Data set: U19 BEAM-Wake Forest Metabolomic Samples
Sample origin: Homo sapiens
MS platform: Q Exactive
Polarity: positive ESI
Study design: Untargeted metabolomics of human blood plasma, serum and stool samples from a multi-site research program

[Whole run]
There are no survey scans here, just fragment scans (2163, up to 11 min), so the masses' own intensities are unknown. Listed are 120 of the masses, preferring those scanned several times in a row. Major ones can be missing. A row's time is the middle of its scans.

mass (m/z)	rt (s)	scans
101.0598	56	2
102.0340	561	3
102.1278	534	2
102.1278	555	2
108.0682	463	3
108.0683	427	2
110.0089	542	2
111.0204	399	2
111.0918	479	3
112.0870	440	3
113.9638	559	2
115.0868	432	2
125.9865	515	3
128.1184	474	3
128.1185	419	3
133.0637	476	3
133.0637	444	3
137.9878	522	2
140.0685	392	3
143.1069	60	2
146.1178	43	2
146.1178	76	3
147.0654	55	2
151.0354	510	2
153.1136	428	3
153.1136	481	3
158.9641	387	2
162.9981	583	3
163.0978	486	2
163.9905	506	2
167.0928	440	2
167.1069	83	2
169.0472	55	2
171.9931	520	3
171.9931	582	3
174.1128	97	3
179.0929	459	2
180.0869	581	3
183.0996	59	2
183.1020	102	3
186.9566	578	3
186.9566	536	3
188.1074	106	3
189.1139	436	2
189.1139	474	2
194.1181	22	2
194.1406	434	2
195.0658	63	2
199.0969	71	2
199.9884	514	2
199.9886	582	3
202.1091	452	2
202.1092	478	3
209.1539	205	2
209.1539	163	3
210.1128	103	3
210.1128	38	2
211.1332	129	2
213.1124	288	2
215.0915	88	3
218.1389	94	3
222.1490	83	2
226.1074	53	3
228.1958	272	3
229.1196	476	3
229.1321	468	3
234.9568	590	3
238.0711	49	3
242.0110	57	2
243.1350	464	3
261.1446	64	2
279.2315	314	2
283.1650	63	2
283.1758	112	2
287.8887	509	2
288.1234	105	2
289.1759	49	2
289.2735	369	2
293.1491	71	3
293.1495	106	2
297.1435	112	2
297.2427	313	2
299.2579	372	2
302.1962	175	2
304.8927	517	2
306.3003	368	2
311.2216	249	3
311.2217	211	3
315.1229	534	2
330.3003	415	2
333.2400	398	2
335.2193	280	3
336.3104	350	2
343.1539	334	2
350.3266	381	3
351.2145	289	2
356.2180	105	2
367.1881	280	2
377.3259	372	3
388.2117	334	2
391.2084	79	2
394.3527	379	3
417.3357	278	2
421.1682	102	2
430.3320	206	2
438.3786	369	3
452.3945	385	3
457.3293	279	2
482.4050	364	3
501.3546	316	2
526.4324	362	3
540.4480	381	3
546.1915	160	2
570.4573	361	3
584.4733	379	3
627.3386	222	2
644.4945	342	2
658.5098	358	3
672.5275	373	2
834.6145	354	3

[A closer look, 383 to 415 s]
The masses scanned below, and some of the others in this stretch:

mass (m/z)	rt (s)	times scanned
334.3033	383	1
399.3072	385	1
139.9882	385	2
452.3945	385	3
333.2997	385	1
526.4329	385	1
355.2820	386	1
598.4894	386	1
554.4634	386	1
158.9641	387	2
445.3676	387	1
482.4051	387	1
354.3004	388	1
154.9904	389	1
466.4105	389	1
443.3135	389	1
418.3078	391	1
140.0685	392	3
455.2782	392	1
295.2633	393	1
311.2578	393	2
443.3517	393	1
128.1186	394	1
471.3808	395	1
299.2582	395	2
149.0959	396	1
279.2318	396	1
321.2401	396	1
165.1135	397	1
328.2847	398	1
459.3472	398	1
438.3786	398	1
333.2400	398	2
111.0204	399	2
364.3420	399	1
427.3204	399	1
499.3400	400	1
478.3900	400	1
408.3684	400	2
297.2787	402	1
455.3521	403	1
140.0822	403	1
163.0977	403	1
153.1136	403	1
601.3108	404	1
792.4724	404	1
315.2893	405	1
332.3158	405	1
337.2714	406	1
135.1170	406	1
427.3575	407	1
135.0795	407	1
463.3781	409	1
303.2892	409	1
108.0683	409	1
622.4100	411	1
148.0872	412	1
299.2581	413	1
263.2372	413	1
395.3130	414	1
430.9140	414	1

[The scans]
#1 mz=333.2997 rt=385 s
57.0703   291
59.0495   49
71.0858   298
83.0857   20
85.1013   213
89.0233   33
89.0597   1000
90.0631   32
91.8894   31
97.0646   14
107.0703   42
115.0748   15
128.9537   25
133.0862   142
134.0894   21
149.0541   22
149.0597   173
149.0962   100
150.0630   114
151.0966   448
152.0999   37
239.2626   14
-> [M+H]+ of C19H40O4; a weak lead is 2-[2-(2-tridecoxyethoxy)ethoxy]ethanol, CCCCCCCCCCCCCOCCOCCOCCO or something close to it. Likely class: Organooxygen compounds.
Peak assignments:
151.0966 C6H15O4+
107.0703 C4H11O3+
85.1013 C6H13+
71.0858 C5H11+
59.0495 C3H7O+
57.0703 C4H9+

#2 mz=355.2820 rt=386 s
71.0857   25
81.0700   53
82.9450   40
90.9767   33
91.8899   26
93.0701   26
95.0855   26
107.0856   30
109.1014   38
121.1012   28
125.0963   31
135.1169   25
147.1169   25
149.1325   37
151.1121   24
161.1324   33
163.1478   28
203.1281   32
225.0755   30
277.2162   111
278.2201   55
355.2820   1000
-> Appears at about the same time as scan 1, and the two masses fit one molecule, C19H40O4, as [M+H]+ there and [M+Na]+ here. That would make the ion C19H40NaO4+.
Peak assignments:
355.2820 precursor
163.1478 C12H19+
161.1324 C12H17+
151.1121 C10H15O+
149.1325 C11H17+
147.1169 C11H15+
135.1169 C10H15+
125.0963 C8H13O+
121.1012 C9H13+
109.1014 C8H13+
107.0856 C8H11+
95.0855 C7H11+
93.0701 C7H9+
81.0700 C6H9+
71.0857 C5H11+

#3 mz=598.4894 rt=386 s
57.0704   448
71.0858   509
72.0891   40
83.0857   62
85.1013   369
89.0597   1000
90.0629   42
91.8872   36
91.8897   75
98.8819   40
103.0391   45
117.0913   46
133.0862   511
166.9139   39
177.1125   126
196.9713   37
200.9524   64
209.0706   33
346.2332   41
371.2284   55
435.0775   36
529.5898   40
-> [M+NH4]+ of C31H64O9; a weak lead is CCCCCCCCCCCCCCCOCCOCCOCCOCCOCCOCCOCCOCCO or something close to it. Likely class: Organooxygen compounds.
Peak assignments:
371.2284 C16H35O9+
117.0913 C6H13O2+
103.0391 C4H7O3+
85.1013 C6H13+
83.0857 C6H11+
71.0858 C5H11+
57.0704 C4H9+

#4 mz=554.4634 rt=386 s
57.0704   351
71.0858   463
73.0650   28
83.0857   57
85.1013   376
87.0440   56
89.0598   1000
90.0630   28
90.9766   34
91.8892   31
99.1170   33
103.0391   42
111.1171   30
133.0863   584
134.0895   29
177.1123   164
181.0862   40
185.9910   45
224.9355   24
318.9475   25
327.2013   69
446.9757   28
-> [M+NH4]+ of C29H60O8; a weak lead is CCCCCCCCCCCCCCCOCCOCCOCCOCCOCCOCCOCCO or something close to it. Likely class: Organooxygen compounds.
Peak assignments:
327.2013 C14H31O8+
181.0862 C10H13O3+
103.0391 C4H7O3+
87.0440 C4H7O2+
85.1013 C6H13+
83.0857 C6H11+
71.0858 C5H11+
57.0704 C4H9+

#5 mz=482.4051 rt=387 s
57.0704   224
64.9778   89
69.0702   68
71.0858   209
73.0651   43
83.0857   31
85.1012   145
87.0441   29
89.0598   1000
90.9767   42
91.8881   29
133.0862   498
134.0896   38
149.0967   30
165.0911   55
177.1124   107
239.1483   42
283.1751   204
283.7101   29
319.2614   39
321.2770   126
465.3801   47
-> Ion C25H56NO7+, likely [M+NH4]+ of C25H52O7; structure open.
Peak assignments:
465.3801 C25H53O7+ (loss of NH3)
283.1751 C12H27O7+
239.1483 C10H23O6+
165.0911 C10H13O2+
85.1012 C6H13+
73.0651 C4H9O+
71.0858 C5H11+
69.0702 C5H9+
57.0704 C4H9+

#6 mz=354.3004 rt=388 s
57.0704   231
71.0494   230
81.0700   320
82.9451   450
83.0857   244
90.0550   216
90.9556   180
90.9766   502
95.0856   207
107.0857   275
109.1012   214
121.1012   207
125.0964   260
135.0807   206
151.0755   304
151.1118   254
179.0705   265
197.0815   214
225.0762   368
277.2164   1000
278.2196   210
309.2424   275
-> Ion C21H40NO3+, likely [M+H]+ of C21H39NO3; structure open.
Peak assignments:
309.2424 C19H33O3+ (loss of C2H7N)
277.2164 C18H29O2+
151.1118 C10H15O+
151.0755 C9H11O2+
135.0807 C9H11O+
125.0964 C8H13O+
121.1012 C9H13+
109.1012 C8H13+
107.0857 C8H11+
95.0856 C7H11+
90.0550 C3H8NO2+
83.0857 C6H11+
81.0700 C6H9+
71.0494 C4H7O+
57.0704 C4H9+

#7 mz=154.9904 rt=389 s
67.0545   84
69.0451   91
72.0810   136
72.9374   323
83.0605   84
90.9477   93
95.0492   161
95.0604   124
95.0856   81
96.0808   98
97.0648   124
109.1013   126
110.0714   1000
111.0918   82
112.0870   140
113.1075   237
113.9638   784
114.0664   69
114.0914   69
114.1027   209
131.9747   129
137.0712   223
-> Probably not a sample metabolite as such: iron adduct ion, FeC4H7N2O+. A better scan would help confirm this.

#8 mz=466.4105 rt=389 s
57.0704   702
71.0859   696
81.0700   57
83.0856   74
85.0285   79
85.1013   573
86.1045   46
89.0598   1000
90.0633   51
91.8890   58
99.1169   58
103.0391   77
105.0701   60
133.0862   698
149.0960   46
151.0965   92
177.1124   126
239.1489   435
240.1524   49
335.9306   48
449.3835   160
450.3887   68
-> [M+NH4]+ of C25H52O6; a weak lead is CCCCCCCCCCCCCCCOCCOCCOCCOCCOCCO or something close to it. Likely class: Organooxygen compounds.
Peak assignments:
449.3835 C25H53O6+ (loss of NH3)
239.1489 C10H23O6+
151.0965 C6H15O4+
149.0960 C10H13O+
105.0701 C8H9+
103.0391 C4H7O3+
99.1169 C7H15+
85.1013 C6H13+
85.0285 C4H5O2+
83.0856 C6H11+
81.0700 C6H9+
71.0859 C5H11+
57.0704 C4H9+

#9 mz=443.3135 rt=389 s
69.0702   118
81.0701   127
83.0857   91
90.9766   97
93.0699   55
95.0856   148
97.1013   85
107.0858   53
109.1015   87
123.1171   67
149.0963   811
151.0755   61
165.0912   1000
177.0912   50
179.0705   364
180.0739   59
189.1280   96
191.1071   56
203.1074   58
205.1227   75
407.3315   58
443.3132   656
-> Best ion formula, uncertain: C26H44NaO4+. A better scan would help confirm this.
Peak assignments:
443.3132 precursor
205.1227 C13H17O2+
203.1074 C13H15O2+
191.1071 C12H15O2+
189.1280 C13H17O+
179.0705 C10H11O3+
177.0912 C11H13O2+
165.0912 C10H13O2+
151.0755 C9H11O2+
149.0963 C10H13O+
123.1171 C9H15+
109.1015 C8H13+
107.0858 C8H11+
97.1013 C7H13+
95.0856 C7H11+
93.0699 C7H9+
83.0857 C6H11+
81.0701 C6H9+
69.0702 C5H9+

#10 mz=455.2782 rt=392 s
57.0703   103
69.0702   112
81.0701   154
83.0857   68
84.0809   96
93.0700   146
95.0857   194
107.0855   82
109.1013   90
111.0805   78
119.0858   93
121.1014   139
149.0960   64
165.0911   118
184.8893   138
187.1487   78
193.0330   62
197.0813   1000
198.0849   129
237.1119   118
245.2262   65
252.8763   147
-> Low-mass fragments fit 149.0960 C10H13O+, 121.1014 C9H13+, 119.0858 C9H11+, 111.0805 C7H11O+, 109.1013 C8H13+, 107.0855 C8H11+, 95.0857 C7H11+, 93.0700 C7H9+, 84.0809 C5H10N+, 83.0857 C6H11+, 81.0701 C6H9+, 69.0702 C5H9+, 57.0703 C4H9+. Tentative formulas, best first: C28H39O5+ 0.18.

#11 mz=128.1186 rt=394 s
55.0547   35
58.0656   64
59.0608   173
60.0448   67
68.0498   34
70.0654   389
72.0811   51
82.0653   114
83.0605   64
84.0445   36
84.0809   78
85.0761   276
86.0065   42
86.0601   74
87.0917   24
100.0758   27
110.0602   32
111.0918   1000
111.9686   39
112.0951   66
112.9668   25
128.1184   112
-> The ion is C6H14N3+.
Peak assignments:
128.1184 precursor
111.0918 C6H11N2+ (loss of NH3)
85.0761 C4H9N2+ (loss of C2H5N)
84.0809 C5H10N+ (loss of CH4N2)
83.0605 C4H7N2+ (loss of C2H7N)
82.0653 C5H8N+ (loss of CH6N2)
72.0811 C4H10N+ (loss of C2H4N2)
70.0654 C4H8N+ (loss of C2H6N2)
59.0608 C2H7N2+ (loss of C4H7N)
58.0656 C3H8N+ (loss of C3H6N2)
Chance of each structure for C6H13N3 [M+H]+:
2-(2-methyl-4,5-dihydroimidazol-1-yl)ethanamine, CC1=NCCN1CCN, p=10%
none of these, p=90%

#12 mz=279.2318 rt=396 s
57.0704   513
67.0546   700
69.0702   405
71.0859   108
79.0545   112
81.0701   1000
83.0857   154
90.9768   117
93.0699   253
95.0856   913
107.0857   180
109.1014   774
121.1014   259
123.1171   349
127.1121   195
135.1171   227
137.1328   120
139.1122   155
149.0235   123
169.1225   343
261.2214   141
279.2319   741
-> The ion is C18H31O2+. Likely class: Fatty Acyls.
Peak assignments:
279.2319 precursor
261.2214 C18H29O+ (loss of H2O)
169.1225 C10H17O2+
139.1122 C9H15O+
137.1328 C10H17+
135.1171 C10H15+
127.1121 C8H15O+
123.1171 C9H15+
121.1014 C9H13+
109.1014 C8H13+
107.0857 C8H11+
95.0856 C7H11+
93.0699 C7H9+
83.0857 C6H11+
81.0701 C6H9+
79.0545 C6H7+
71.0859 C5H11+
69.0702 C5H9+
67.0546 C5H7+
57.0704 C4H9+

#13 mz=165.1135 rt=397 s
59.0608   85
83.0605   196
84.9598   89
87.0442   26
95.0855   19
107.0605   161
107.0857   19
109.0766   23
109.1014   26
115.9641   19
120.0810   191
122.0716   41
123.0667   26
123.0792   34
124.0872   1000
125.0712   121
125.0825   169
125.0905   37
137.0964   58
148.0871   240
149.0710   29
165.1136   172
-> The ion is C8H13N4+.
Peak assignments:
165.1136 precursor
148.0871 C8H10N3+ (loss of NH3)
125.0825 C5H9N4+ (loss of C3H4)
124.0872 C6H10N3+ (loss of C2H3N)
122.0716 C6H8N3+ (loss of C2H5N)
107.0605 C6H7N2+ (loss of C2H6N2)
83.0605 C4H7N2+ (loss of C4H6N2)
59.0608 C2H7N2+

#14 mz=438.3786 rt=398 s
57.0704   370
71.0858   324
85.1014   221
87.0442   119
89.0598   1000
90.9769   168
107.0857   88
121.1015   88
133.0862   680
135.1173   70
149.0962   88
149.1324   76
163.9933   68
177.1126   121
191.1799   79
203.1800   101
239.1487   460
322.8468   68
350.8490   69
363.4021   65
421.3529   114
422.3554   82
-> Ion C23H52NO6+, likely [M+NH4]+ of C23H48O6; structure open. Likely class: Organooxygen compounds.
Peak assignments:
421.3529 C23H49O6+ (loss of NH3)
239.1487 C10H23O6+
203.1800 C15H23+
191.1799 C14H23+
149.1324 C11H17+
149.0962 C10H13O+
135.1173 C10H15+
121.1015 C9H13+
107.0857 C8H11+
87.0442 C4H7O2+
85.1014 C6H13+
71.0858 C5H11+
57.0704 C4H9+

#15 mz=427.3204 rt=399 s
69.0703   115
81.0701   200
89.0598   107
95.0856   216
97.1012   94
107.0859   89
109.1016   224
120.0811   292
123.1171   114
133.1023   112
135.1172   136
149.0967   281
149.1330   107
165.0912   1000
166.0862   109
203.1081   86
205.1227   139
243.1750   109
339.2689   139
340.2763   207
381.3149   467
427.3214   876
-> Formula only (level 4): ion C28H43O3+; adduct uncertain.
Peak assignments:
427.3214 precursor
381.3149 C27H41O+ (loss of CH2O2)
340.2763 C24H36O+•
339.2689 C24H35O+ (loss of C4H8O2)
243.1750 C17H23O+
205.1227 C13H17O2+
165.0912 C10H13O2+
149.1330 C11H17+
149.0967 C10H13O+
135.1172 C10H15+
133.1023 C10H13+
123.1171 C9H15+
109.1016 C8H13+
107.0859 C8H11+
97.1012 C7H13+
95.0856 C7H11+
81.0701 C6H9+
69.0703 C5H9+

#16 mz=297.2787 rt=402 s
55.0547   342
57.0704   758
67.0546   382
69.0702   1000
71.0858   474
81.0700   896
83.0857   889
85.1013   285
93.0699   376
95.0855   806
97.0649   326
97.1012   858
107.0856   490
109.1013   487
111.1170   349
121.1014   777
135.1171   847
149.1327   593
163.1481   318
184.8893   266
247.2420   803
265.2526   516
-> The ion is C19H37O2+. Likely class: Fatty Acyls.
Peak assignments:
265.2526 C18H33O+ (loss of CH4O)
247.2420 C18H31+
163.1481 C12H19+
149.1327 C11H17+
135.1171 C10H15+
121.1014 C9H13+
111.1170 C8H15+
109.1013 C8H13+
107.0856 C8H11+
97.1012 C7H13+
97.0649 C6H9O+
95.0855 C7H11+
93.0699 C7H9+
85.1013 C6H13+
83.0857 C6H11+
81.0700 C6H9+
71.0858 C5H11+
69.0702 C5H9+
67.0546 C5H7+
57.0704 C4H9+
55.0547 C4H7+

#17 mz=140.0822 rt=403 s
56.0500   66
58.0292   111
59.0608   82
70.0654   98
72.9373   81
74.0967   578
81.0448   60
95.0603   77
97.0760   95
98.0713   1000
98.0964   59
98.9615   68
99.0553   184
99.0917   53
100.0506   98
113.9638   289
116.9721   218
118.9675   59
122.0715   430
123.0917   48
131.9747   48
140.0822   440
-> Ion C6H10N3O+, likely [M+H]+ of C6H9N3O; structure open.
Peak assignments:
140.0822 precursor
122.0715 C6H8N3+ (loss of H2O)
100.0506 C3H6N3O+ (loss of C3H4)
99.0553 C4H7N2O+ (loss of C2H3N)
98.0713 C4H8N3+ (loss of C2H2O)
97.0760 C5H9N2+ (loss of HNCO)
95.0603 C5H7N2+ (loss of CH3NO)
81.0448 C4H5N2+ (loss of C2H5NO)
70.0654 C4H8N+ (loss of C2H2N2O)
59.0608 C2H7N2+ (loss of C4H3NO)
58.0292 C2H4NO+ (loss of C4H6N2)
56.0500 C3H6N+ (loss of C3H4N2O)

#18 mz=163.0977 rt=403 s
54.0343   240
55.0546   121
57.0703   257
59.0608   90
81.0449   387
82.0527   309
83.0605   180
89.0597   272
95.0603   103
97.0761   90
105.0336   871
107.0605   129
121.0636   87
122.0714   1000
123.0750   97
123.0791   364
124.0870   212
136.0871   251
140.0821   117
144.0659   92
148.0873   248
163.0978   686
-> The ion is C8H11N4+.
Peak assignments:
163.0978 precursor
136.0871 C7H10N3+ (loss of HCN)
124.0870 C6H10N3+ (loss of C2HN)
123.0791 C6H9N3+•
122.0714 C6H8N3+ (loss of C2H3N)
107.0605 C6H7N2+ (loss of C2H4N2)
97.0761 C5H9N2+ (loss of C3H2N2)
95.0603 C5H7N2+ (loss of C3H4N2)
83.0605 C4H7N2+ (loss of C4H4N2)
81.0449 C4H5N2+ (loss of C4H6N2)
59.0608 C2H7N2+
57.0703 C4H9+
55.0546 C4H7+
54.0343 C3H4N+

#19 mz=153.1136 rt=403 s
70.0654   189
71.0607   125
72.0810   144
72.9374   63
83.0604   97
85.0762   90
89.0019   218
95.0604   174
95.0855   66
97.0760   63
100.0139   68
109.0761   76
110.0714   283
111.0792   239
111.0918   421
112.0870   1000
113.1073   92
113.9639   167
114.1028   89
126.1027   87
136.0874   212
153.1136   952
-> The ion is C7H13N4+.
Peak assignments:
153.1136 precursor
136.0874 C7H10N3+ (loss of NH3)
126.1027 C6H12N3+ (loss of HCN)
114.1028 C5H12N3+ (loss of C2HN)
113.1073 C6H13N2+ (loss of CN2)
112.0870 C5H10N3+ (loss of C2H3N)
111.0918 C6H11N2+ (loss of CH2N2)
110.0714 C5H8N3+ (loss of C2H5N)
109.0761 C6H9N2+ (loss of CH4N2)
97.0760 C5H9N2+ (loss of C2H4N2)
95.0604 C5H7N2+ (loss of C2H6N2)
85.0762 C4H9N2+ (loss of C3H4N2)
83.0604 C4H7N2+ (loss of C3H6N2)
72.0810 C4H10N+ (loss of C3H3N3)
71.0607 C3H7N2+ (loss of C4H6N2)
70.0654 C4H8N+ (loss of C3H5N3)

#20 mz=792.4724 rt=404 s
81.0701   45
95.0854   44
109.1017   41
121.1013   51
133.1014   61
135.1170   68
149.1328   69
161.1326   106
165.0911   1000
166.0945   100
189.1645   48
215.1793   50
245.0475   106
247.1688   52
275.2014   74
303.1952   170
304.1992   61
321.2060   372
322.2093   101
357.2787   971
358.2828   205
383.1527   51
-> Low-mass fragments fit 161.1326 C12H17+, 149.1328 C11H17+, 135.1170 C10H15+, 133.1014 C10H13+, 121.1013 C9H13+.

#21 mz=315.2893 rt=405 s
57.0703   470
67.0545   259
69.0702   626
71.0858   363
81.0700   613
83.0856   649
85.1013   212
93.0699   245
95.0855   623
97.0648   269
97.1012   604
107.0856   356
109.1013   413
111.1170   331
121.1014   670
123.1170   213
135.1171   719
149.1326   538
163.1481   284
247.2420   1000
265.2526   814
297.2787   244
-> Ion C19H39O3+, likely [M+H]+ of C19H38O3; structure open. Likely class: Fatty Acyls.
Peak assignments:
297.2787 C19H37O2+ (loss of H2O)
265.2526 C18H33O+
247.2420 C18H31+
163.1481 C12H19+
149.1326 C11H17+
135.1171 C10H15+
123.1170 C9H15+
121.1014 C9H13+
111.1170 C8H15+
109.1013 C8H13+
107.0856 C8H11+
97.1012 C7H13+
97.0648 C6H9O+
95.0855 C7H11+
93.0699 C7H9+
85.1013 C6H13+
83.0856 C6H11+
81.0700 C6H9+
71.0858 C5H11+
69.0702 C5H9+
67.0545 C5H7+
57.0703 C4H9+

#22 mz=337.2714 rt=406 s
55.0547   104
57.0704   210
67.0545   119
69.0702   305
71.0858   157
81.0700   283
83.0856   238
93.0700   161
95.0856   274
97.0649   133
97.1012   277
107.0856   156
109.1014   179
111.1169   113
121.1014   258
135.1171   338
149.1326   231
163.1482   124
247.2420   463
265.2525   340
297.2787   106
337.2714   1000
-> Elutes with scan 21, and the two masses fit one molecule, C19H38O3, as [M+H]+ there and [M+Na]+ here. So this ion is probably C19H38NaO3+.
Peak assignments:
337.2714 precursor
297.2787 C19H37O2+ (loss of HNaO)
265.2525 C18H33O+
247.2420 C18H31+
163.1482 C12H19+
149.1326 C11H17+
135.1171 C10H15+
121.1014 C9H13+
111.1169 C8H15+
109.1014 C8H13+
107.0856 C8H11+
97.1012 C7H13+
97.0649 C6H9O+
95.0856 C7H11+
93.0700 C7H9+
83.0856 C6H11+
81.0700 C6H9+
71.0858 C5H11+
69.0702 C5H9+
67.0545 C5H7+
57.0704 C4H9+
55.0547 C4H7+

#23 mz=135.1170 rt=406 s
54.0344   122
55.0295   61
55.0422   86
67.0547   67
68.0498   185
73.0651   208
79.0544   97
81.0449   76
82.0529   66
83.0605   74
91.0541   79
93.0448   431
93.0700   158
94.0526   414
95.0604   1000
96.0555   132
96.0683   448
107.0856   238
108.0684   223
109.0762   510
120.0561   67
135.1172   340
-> Best ion formula, uncertain: C10H15+. The call may need more than this one scan. Much of the strong signal is not assigned to this ion.

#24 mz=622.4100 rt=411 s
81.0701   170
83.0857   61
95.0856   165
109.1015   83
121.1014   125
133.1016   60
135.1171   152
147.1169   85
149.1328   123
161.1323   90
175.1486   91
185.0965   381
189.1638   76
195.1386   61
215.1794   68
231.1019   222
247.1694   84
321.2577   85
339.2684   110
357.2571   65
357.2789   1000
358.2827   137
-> Ion C38H56NO6+, likely [M+NH4]+ of C38H52O6; structure open. Likely class: Steroids and steroid derivatives.
Peak assignments:
357.2789 C24H37O2+
357.2571 C27H33+
339.2684 C24H35O+
321.2577 C24H33+
247.1694 C16H23O2+
231.1019 C14H15O3+
215.1794 C16H23+
195.1386 C12H19O2+
189.1638 C14H21+
185.0965 C13H13O+
175.1486 C13H19+
161.1323 C12H17+
149.1328 C11H17+
147.1169 C11H15+
135.1171 C10H15+
133.1016 C10H13+
121.1014 C9H13+
109.1015 C8H13+
95.0856 C7H11+
83.0857 C6H11+
81.0701 C6H9+
Chance of each structure for C38H52O6 [M+NH4]+:
COc1ccc2cc(C(C)C(=O)OC3CCC4(C)C(C3)CC(O)C3C4CCC4(C)C(C(C)CCC(=O)O)CCC34)ccc2c1 (in silico), p=9%
COc1ccc2cc(C(C)C(=O)OC3CCC4(C)C(CCC5C4CC(O)C4(C)C(C(C)CCC(=O)O)CCC54)C3)ccc2c1 (in silico), p=3%
none of these, p=88%

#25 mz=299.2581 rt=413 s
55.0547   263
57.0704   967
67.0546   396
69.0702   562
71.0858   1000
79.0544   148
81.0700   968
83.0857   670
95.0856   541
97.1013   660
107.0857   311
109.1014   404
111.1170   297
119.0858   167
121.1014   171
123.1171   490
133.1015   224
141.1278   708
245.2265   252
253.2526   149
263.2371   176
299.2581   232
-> The ion is C18H35O3+. Likely class: Fatty Acyls.
Peak assignments:
299.2581 precursor
263.2371 C18H31O+ (loss of 2 H2O)
253.2526 C17H33O+ (loss of CH2O2)
245.2265 C18H29+ (loss of 3 H2O)
141.1278 C9H17O+
133.1015 C10H13+
123.1171 C9H15+
121.1014 C9H13+
119.0858 C9H11+
111.1170 C8H15+
109.1014 C8H13+
107.0857 C8H11+
97.1013 C7H13+
95.0856 C7H11+
83.0857 C6H11+
81.0700 C6H9+
79.0544 C6H7+
71.0858 C5H11+
69.0702 C5H9+
67.0546 C5H7+
57.0704 C4H9+
55.0547 C4H7+

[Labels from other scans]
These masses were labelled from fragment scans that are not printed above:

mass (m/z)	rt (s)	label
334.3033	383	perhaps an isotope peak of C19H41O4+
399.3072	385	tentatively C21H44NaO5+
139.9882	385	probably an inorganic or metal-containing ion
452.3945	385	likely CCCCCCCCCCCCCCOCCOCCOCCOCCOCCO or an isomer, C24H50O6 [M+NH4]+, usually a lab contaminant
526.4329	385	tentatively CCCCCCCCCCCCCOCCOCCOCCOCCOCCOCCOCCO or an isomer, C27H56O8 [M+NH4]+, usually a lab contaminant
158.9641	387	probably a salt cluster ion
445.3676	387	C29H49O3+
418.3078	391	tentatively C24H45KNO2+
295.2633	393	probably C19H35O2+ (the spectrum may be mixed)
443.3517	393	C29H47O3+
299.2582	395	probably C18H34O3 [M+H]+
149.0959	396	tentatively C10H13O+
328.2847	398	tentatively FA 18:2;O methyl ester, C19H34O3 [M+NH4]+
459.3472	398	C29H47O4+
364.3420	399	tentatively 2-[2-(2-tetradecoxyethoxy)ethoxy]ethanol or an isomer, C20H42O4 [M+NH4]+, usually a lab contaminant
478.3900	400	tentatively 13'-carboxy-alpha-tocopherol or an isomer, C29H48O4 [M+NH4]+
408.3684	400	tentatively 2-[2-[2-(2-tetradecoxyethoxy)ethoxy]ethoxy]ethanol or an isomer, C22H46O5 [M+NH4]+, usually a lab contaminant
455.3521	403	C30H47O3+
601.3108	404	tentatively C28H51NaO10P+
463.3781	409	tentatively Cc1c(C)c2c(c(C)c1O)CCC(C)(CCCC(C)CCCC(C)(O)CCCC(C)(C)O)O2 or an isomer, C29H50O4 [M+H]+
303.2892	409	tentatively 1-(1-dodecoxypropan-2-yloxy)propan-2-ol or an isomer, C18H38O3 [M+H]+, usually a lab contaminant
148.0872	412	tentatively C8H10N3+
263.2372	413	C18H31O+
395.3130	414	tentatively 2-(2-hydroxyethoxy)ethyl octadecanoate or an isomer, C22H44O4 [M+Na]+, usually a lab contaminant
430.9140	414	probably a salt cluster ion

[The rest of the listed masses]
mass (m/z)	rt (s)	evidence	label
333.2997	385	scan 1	tentatively 2-[2-(2-tridecoxyethoxy)ethoxy]ethanol or an isomer, C19H40O4 [M+H]+, usually a lab contaminant
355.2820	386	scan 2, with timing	probably [M+Na]+ of the molecule that gives 333.2997 (tentatively 2-[2-(2-tridecoxyethoxy)ethoxy]ethanol or an isomer), usually a lab contaminant
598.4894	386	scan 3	tentatively CCCCCCCCCCCCCCCOCCOCCOCCOCCOCCOCCOCCOCCO or an isomer, C31H64O9 [M+NH4]+, usually a lab contaminant
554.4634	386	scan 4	tentatively CCCCCCCCCCCCCCCOCCOCCOCCOCCOCCOCCOCCO or an isomer, C29H60O8 [M+NH4]+, usually a lab contaminant
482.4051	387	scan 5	probably C25H52O7 [M+NH4]+, in a PEG-type series, so probably a contaminant
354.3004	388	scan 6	probably C21H39NO3 [M+H]+
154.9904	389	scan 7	probably an iron adduct ion
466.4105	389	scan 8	tentatively CCCCCCCCCCCCCCCOCCOCCOCCOCCOCCO or an isomer, C25H52O6 [M+NH4]+, usually a lab contaminant
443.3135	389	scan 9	tentatively C26H44NaO4+
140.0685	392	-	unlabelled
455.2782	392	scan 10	unlabelled
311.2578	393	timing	probably [M+H]+ of the molecule that gives 328.2847 (tentatively FA 18:2;O methyl ester)
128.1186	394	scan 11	C6H14N3+
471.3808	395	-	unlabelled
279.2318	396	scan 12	C18H31O2+
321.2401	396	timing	probably [M+Na]+ of the molecule that gives 299.2582 (C18H34O3)
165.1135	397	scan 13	C8H13N4+
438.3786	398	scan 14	probably C23H48O6 [M+NH4]+, in a PEG-type series, so probably a contaminant
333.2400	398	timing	probably [M+Na]+ of the molecule that gives 328.2847 (tentatively FA 18:2;O methyl ester)
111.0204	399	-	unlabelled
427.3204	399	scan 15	C28H43O3+
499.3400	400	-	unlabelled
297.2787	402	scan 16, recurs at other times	C19H37O2+ (perhaps background, or a peak's tail)
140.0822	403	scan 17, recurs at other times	probably C6H9N3O [M+H]+ (perhaps background, or a peak's tail)
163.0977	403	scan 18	C8H11N4+
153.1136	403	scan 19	C7H13N4+
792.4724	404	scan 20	unlabelled
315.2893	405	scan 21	probably C19H38O3 [M+H]+
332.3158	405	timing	probably [M+NH4]+ of the molecule that gives 315.2893 (C19H38O3)
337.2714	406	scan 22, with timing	probably [M+Na]+ of the molecule that gives 315.2893 (C19H38O3)
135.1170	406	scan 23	tentatively C10H15+ (the spectrum may be mixed)
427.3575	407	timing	probably [M+H-2H2O]+ of the molecule that gives 463.3781 (C29H50O4)
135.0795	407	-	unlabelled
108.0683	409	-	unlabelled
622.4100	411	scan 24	probably C38H52O6 [M+NH4]+
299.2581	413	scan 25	C18H35O3+

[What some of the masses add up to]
- At 385 s, 2 masses probably come from one molecule, tentatively 2-[2-(2-tridecoxyethoxy)ethoxy]ethanol or an isomer (C19H40O4), usually a lab contaminant: 333.2997 [M+H]+ and 355.2820 [M+Na]+.
- At 395 s, 2 masses probably come from one molecule, C18H34O3: 299.2582 [M+H]+ and 321.2401 [M+Na]+.
- At 398 s, 3 masses probably come from one molecule, tentatively FA 18:2;O methyl ester (C19H34O3): 328.2847 [M+NH4]+, 311.2578 [M+H]+ and 333.2400 [M+Na]+.
- At 405 s, 3 masses probably come from one molecule, C19H38O3: 315.2893 [M+H]+, 337.2714 [M+Na]+ and 332.3158 [M+NH4]+.
- At 409 s, 2 masses probably come from one molecule, tentatively Cc1c(C)c2c(c(C)c1O)CCC(C)(CCCC(C)CCCC(C)(O)CCCC(C)(C)O)O2 or an isomer (C29H50O4): 463.3781 [M+H]+ and 427.3575 [M+H-2H2O]+.